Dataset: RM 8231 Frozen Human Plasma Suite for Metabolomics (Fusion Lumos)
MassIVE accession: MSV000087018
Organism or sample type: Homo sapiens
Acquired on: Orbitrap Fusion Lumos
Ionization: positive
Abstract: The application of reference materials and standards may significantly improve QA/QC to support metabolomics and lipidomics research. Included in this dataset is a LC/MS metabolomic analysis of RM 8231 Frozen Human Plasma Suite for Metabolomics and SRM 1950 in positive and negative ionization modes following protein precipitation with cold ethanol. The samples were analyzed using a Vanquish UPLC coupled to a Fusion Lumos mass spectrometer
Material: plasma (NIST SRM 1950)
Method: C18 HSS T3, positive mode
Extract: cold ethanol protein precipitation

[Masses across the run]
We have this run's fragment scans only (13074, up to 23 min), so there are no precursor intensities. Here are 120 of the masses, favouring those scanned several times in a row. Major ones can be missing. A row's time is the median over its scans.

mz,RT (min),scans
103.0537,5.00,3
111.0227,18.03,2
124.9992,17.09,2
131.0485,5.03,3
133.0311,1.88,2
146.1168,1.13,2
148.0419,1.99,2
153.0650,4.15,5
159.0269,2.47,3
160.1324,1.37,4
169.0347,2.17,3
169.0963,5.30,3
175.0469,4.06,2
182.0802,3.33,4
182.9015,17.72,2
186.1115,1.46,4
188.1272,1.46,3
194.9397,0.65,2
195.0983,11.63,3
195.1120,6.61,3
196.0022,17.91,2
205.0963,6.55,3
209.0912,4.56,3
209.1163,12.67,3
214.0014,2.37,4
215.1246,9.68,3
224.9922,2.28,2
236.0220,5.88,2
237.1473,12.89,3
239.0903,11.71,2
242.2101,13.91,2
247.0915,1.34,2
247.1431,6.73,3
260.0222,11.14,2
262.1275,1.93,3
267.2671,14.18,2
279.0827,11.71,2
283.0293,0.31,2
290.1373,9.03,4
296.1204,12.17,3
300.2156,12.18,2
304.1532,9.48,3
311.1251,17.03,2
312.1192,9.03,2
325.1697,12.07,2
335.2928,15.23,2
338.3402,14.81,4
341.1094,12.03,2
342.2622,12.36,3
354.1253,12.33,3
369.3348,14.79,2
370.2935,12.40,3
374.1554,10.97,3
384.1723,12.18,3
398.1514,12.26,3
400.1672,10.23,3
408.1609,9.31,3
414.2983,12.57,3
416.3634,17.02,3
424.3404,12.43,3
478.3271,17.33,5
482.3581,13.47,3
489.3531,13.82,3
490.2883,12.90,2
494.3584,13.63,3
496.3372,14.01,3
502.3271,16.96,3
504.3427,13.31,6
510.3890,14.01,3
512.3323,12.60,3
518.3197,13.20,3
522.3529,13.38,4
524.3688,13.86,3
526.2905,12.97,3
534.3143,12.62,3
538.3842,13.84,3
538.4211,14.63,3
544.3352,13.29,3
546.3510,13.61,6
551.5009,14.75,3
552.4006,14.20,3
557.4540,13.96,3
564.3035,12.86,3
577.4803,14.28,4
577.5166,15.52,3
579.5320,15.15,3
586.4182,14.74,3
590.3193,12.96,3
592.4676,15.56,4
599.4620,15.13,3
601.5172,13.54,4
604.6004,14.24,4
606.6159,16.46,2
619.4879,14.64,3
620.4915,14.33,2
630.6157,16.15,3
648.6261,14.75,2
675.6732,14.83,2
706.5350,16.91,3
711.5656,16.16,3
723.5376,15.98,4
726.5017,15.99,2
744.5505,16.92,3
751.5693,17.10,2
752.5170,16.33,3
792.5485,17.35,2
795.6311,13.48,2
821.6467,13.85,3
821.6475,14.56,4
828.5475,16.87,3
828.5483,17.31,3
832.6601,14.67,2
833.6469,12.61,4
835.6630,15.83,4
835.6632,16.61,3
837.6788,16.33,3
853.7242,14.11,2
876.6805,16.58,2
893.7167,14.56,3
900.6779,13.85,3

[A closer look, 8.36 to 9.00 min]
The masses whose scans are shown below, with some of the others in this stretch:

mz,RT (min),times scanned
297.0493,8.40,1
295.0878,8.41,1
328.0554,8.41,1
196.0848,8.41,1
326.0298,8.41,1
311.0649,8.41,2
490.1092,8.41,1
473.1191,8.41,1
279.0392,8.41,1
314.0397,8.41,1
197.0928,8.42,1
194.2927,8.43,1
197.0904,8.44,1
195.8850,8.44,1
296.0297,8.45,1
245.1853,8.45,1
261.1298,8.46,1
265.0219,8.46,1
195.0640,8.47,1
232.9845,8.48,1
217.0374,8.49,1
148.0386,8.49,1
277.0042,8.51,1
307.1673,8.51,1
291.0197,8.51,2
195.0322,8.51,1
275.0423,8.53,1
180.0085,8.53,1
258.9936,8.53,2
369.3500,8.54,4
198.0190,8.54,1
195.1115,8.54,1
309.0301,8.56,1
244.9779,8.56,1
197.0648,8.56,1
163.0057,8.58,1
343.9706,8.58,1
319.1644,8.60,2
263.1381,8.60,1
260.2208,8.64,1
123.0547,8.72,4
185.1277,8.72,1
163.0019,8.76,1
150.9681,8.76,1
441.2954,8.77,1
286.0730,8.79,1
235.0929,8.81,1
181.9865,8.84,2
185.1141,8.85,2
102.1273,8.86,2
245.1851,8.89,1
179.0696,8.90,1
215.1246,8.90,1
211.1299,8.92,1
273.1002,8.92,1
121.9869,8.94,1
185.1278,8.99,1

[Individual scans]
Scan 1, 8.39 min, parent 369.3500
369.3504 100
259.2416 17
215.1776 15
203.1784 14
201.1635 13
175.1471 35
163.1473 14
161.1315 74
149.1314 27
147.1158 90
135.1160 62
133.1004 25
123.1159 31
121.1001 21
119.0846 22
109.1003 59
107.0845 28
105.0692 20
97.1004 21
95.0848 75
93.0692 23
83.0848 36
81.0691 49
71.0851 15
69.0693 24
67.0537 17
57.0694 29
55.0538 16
The ion is C27H45+. Class: Steroids and steroid derivatives.
Peaks:
  55.0538 C4H7+
  57.0694 C4H9+
  67.0537 C5H7+
  69.0693 C5H9+
  71.0851 C5H11+
  81.0691 C6H9+
  83.0848 C6H11+
  93.0692 C7H9+
  95.0848 C7H11+
  97.1004 C7H13+
  105.0692 C8H9+
  107.0845 C8H11+
  109.1003 C8H13+
  119.0846 C9H11+
  121.1001 C9H13+
  123.1159 C9H15+
  133.1004 C10H13+
  135.1160 C10H15+
  147.1158 C11H15+
  149.1314 C11H17+
  161.1315 C12H17+
  163.1473 C12H19+
  175.1471 C13H19+
  203.1784 C15H23+
  215.1776 C16H23+
  369.3504 C27H45+ precursor

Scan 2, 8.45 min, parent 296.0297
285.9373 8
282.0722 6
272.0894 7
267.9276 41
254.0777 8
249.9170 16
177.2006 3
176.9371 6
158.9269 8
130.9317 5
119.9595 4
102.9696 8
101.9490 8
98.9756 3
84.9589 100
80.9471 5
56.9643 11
Likely inorganic or metal-containing ion.

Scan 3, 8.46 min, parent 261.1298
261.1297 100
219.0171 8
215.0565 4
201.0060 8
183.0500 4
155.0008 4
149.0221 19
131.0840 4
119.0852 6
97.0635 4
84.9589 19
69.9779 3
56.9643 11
Fragments with one fitting formula: 131.0840 C10H11+, 119.0852 C9H11+.

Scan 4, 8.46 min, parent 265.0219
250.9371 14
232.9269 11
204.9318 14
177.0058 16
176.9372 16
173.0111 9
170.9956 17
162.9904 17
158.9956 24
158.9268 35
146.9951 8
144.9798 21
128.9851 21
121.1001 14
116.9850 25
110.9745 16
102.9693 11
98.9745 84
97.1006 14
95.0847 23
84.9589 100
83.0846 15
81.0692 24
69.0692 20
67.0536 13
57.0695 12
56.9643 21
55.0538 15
Probably not a sample metabolite as such: calcium adduct ion, CaC7H13O8+. A better scan would help confirm this.

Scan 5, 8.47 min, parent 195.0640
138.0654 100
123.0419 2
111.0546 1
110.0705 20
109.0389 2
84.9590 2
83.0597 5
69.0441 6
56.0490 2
Ion formula probably C10H11O4+. This spectrum alone may not be enough to confirm it. Some main peaks are unassigned, so the spectrum may be mixed.

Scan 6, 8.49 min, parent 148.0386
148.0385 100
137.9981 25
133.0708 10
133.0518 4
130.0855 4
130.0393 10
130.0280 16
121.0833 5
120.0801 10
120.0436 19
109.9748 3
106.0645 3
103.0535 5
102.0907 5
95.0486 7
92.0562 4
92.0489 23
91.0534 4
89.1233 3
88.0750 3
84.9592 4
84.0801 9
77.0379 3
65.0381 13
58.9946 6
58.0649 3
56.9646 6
Ion formula probably C8H6NO2+. This spectrum alone may not be enough to confirm it.

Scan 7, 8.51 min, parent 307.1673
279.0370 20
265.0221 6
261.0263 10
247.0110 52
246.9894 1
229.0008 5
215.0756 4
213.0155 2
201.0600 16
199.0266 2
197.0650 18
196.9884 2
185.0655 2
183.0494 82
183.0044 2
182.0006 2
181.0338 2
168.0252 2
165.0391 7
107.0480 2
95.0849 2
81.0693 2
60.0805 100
Fragments with one fitting formula: 60.0805 C3H10N+.

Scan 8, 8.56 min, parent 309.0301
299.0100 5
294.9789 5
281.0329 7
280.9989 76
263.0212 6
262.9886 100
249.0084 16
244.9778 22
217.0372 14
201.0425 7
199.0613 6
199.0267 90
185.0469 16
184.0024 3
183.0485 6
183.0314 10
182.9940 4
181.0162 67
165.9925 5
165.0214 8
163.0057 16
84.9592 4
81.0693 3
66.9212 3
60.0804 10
Probably not a sample metabolite as such: iron adduct ion, FeC15H13N2O2+.

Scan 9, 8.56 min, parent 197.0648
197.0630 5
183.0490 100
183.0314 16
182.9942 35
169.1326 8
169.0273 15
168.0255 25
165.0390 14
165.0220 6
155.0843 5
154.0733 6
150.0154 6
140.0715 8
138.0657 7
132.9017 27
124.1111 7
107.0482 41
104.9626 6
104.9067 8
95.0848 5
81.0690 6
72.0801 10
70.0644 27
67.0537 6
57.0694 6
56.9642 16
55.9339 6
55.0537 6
Neutral losses: CH4O to 165.0390. Fragments with one fitting formula: 70.0644 C4H8N+. Possible markers: 70.0644 (proline immonium).

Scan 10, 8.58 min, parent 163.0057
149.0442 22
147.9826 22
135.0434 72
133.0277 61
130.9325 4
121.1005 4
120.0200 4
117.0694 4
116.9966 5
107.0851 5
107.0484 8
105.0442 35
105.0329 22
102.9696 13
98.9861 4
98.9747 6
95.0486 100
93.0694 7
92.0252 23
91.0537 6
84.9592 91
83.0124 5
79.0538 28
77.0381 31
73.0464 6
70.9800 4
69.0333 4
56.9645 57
Neutral losses: C6H6 to 84.9592. Fragments with one fitting formula: 83.0124 C4H3O2+.

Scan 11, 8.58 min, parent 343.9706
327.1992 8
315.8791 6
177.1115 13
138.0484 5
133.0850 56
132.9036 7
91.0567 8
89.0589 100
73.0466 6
Fragments with one fitting formula: 133.0850 C6H13O3+, 89.0589 C4H9O2+. Possible markers: 133.0850 (polyethylene glycol unit), 89.0589 (polyethylene glycol unit).

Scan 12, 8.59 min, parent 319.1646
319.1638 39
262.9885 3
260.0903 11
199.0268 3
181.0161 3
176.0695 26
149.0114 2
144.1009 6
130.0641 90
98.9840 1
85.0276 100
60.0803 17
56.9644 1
[M+H]+ of C17H22N2O4; best candidate, uncertain: C[N+](C)(C)CC(CC(=O)[O-])OC(=O)Cc1c[nH]c2ccccc12. Class: Indoles and derivatives.
Chance of each structure for C17H22N2O4 [M+H]+:
  C[N+](C)(C)CC(CC(=O)[O-])OC(=O)Cc1c[nH]c2ccccc12, p=0.62
  not listed, p=0.38
Peaks:
  60.0803 C3H10N+
  85.0276 C4H5O2+
  130.0641 C9H8N+
  144.1009 C7H14NO2+
  176.0695 C10H10NO2+
  260.0903 C14H14NO4+
  319.1638 C17H23N2O4+ precursor

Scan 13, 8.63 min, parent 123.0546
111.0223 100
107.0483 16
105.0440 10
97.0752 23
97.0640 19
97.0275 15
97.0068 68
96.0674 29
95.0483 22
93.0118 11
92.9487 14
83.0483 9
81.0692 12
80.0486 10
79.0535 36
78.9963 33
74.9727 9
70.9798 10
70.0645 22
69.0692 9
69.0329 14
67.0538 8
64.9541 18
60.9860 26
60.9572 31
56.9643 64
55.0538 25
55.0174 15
Ion formula probably C6H7N2O+. A better scan would help confirm this. Some main peaks are unassigned, so the spectrum may be mixed.

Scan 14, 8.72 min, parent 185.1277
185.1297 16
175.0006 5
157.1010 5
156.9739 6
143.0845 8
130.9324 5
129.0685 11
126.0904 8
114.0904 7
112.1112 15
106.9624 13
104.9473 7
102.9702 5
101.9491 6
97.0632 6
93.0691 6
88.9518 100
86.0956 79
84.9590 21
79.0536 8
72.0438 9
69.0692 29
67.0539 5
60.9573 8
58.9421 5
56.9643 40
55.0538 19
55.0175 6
The ion is C9H17N2O2+. Some main peaks are unassigned, so the spectrum may be mixed.

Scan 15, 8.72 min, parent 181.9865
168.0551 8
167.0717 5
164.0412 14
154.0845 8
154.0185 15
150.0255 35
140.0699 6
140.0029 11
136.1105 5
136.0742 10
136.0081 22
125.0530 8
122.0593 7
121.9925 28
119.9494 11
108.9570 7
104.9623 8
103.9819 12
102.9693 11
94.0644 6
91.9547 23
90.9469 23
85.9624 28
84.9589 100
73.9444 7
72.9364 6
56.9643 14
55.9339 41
Unassigned.

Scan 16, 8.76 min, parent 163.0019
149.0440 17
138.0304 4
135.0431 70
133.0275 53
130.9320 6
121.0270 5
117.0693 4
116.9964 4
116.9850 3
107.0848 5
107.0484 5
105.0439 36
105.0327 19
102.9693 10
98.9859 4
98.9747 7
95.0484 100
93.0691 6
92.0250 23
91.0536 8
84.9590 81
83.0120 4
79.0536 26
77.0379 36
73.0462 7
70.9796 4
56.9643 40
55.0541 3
Probably not a sample metabolite as such: calcium adduct ion, CaC2H7N2O4+.

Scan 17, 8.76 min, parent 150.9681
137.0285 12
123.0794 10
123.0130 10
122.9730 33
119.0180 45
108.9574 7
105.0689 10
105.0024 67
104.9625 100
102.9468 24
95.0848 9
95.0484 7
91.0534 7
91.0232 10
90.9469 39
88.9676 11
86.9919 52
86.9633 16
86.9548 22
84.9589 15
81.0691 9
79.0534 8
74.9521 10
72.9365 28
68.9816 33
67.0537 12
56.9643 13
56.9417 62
Probably not a sample metabolite as such: iron adduct ion, FeC2H7O4+.

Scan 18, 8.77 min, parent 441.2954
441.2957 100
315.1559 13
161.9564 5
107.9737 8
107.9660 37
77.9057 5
Ion formula probably C26H42NaO4+.

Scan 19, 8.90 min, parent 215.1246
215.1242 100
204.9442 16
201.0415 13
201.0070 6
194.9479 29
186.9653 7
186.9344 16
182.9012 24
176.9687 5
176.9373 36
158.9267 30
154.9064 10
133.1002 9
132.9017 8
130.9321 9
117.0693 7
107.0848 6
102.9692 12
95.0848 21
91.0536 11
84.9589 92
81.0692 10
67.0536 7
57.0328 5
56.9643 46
No confident match or formula.

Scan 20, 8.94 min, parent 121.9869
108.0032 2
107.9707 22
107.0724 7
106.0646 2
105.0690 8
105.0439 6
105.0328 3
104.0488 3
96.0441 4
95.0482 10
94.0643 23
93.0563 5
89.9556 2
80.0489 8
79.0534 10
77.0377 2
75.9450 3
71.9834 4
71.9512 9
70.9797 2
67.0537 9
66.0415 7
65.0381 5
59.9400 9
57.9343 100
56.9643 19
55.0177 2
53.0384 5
Unknown.

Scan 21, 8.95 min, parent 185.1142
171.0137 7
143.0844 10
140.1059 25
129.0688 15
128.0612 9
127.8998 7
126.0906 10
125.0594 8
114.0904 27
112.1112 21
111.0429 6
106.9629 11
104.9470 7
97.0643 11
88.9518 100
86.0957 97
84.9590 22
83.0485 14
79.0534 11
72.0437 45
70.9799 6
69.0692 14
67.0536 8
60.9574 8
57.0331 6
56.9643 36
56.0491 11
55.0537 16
Fragments with one fitting formula: 140.1059 C8H14NO+, 126.0906 C7H12NO+, 114.0904 C6H12NO+, 112.1112 C7H14N+, 111.0429 C6H7O2+.

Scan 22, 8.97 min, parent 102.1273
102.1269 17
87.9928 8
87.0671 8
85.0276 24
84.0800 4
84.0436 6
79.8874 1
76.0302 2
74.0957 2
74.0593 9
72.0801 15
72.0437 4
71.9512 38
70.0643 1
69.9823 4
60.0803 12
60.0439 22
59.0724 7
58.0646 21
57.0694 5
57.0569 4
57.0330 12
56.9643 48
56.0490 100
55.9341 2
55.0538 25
Ion formula probably C6H16N+.

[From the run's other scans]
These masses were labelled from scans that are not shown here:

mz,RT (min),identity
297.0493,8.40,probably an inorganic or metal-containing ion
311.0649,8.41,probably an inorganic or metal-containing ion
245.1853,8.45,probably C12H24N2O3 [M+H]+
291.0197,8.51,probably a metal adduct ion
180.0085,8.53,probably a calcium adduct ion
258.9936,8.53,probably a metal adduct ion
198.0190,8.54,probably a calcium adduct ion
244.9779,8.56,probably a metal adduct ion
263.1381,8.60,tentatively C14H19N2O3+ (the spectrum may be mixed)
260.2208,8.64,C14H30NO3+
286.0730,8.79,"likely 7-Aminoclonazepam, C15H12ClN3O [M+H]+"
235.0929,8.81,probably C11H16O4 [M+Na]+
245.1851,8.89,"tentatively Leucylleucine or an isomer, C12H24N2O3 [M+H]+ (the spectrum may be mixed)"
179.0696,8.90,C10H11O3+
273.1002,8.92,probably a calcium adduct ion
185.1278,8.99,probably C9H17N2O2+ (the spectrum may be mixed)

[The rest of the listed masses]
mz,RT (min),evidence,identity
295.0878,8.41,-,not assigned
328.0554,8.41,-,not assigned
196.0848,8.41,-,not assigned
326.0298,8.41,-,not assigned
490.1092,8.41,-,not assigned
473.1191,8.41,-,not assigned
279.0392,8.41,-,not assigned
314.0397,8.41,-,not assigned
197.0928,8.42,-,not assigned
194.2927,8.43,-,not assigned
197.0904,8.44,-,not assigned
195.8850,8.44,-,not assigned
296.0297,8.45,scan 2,probably an inorganic or metal-containing ion
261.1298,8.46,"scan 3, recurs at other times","not assigned (perhaps background, or a peak's tail)"
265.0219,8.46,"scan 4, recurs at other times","probably a calcium adduct ion (perhaps background, or a peak's tail)"
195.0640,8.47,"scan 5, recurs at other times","tentatively C10H11O4+ (the spectrum may be mixed) (perhaps background, or a peak's tail)"
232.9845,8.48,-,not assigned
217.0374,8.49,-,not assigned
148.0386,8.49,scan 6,tentatively C8H6NO2+
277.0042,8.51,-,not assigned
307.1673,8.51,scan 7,not assigned
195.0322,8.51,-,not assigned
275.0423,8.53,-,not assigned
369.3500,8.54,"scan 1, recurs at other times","C27H45+ (perhaps background, or a peak's tail)"
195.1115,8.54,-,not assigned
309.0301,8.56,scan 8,probably an iron adduct ion
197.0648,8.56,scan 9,not assigned
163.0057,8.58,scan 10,not assigned
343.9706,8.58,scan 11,not assigned
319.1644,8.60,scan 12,"tentatively C[N+](C)(C)CC(CC(=O)[O-])OC(=O)Cc1c[nH]c2ccccc12, C17H22N2O4 [M+H]+"
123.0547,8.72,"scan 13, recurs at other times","tentatively C6H7N2O+ (the spectrum may be mixed) (perhaps background, or a peak's tail)"
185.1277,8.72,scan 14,probably C9H17N2O2+ (the spectrum may be mixed)
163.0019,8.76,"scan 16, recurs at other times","probably a calcium adduct ion (perhaps background, or a peak's tail)"
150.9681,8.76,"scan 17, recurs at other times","probably an iron adduct ion (perhaps background, or a peak's tail)"
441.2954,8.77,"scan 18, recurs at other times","tentatively C26H42NaO4+ (perhaps background, or a peak's tail)"
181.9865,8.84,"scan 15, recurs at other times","not assigned (perhaps background, or a peak's tail)"
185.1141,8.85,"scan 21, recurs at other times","not assigned (perhaps background, or a peak's tail)"
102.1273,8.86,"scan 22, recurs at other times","tentatively C6H16N+ (perhaps background, or a peak's tail)"
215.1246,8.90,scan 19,not assigned
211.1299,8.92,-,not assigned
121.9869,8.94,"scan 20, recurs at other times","not assigned (perhaps background, or a peak's tail)"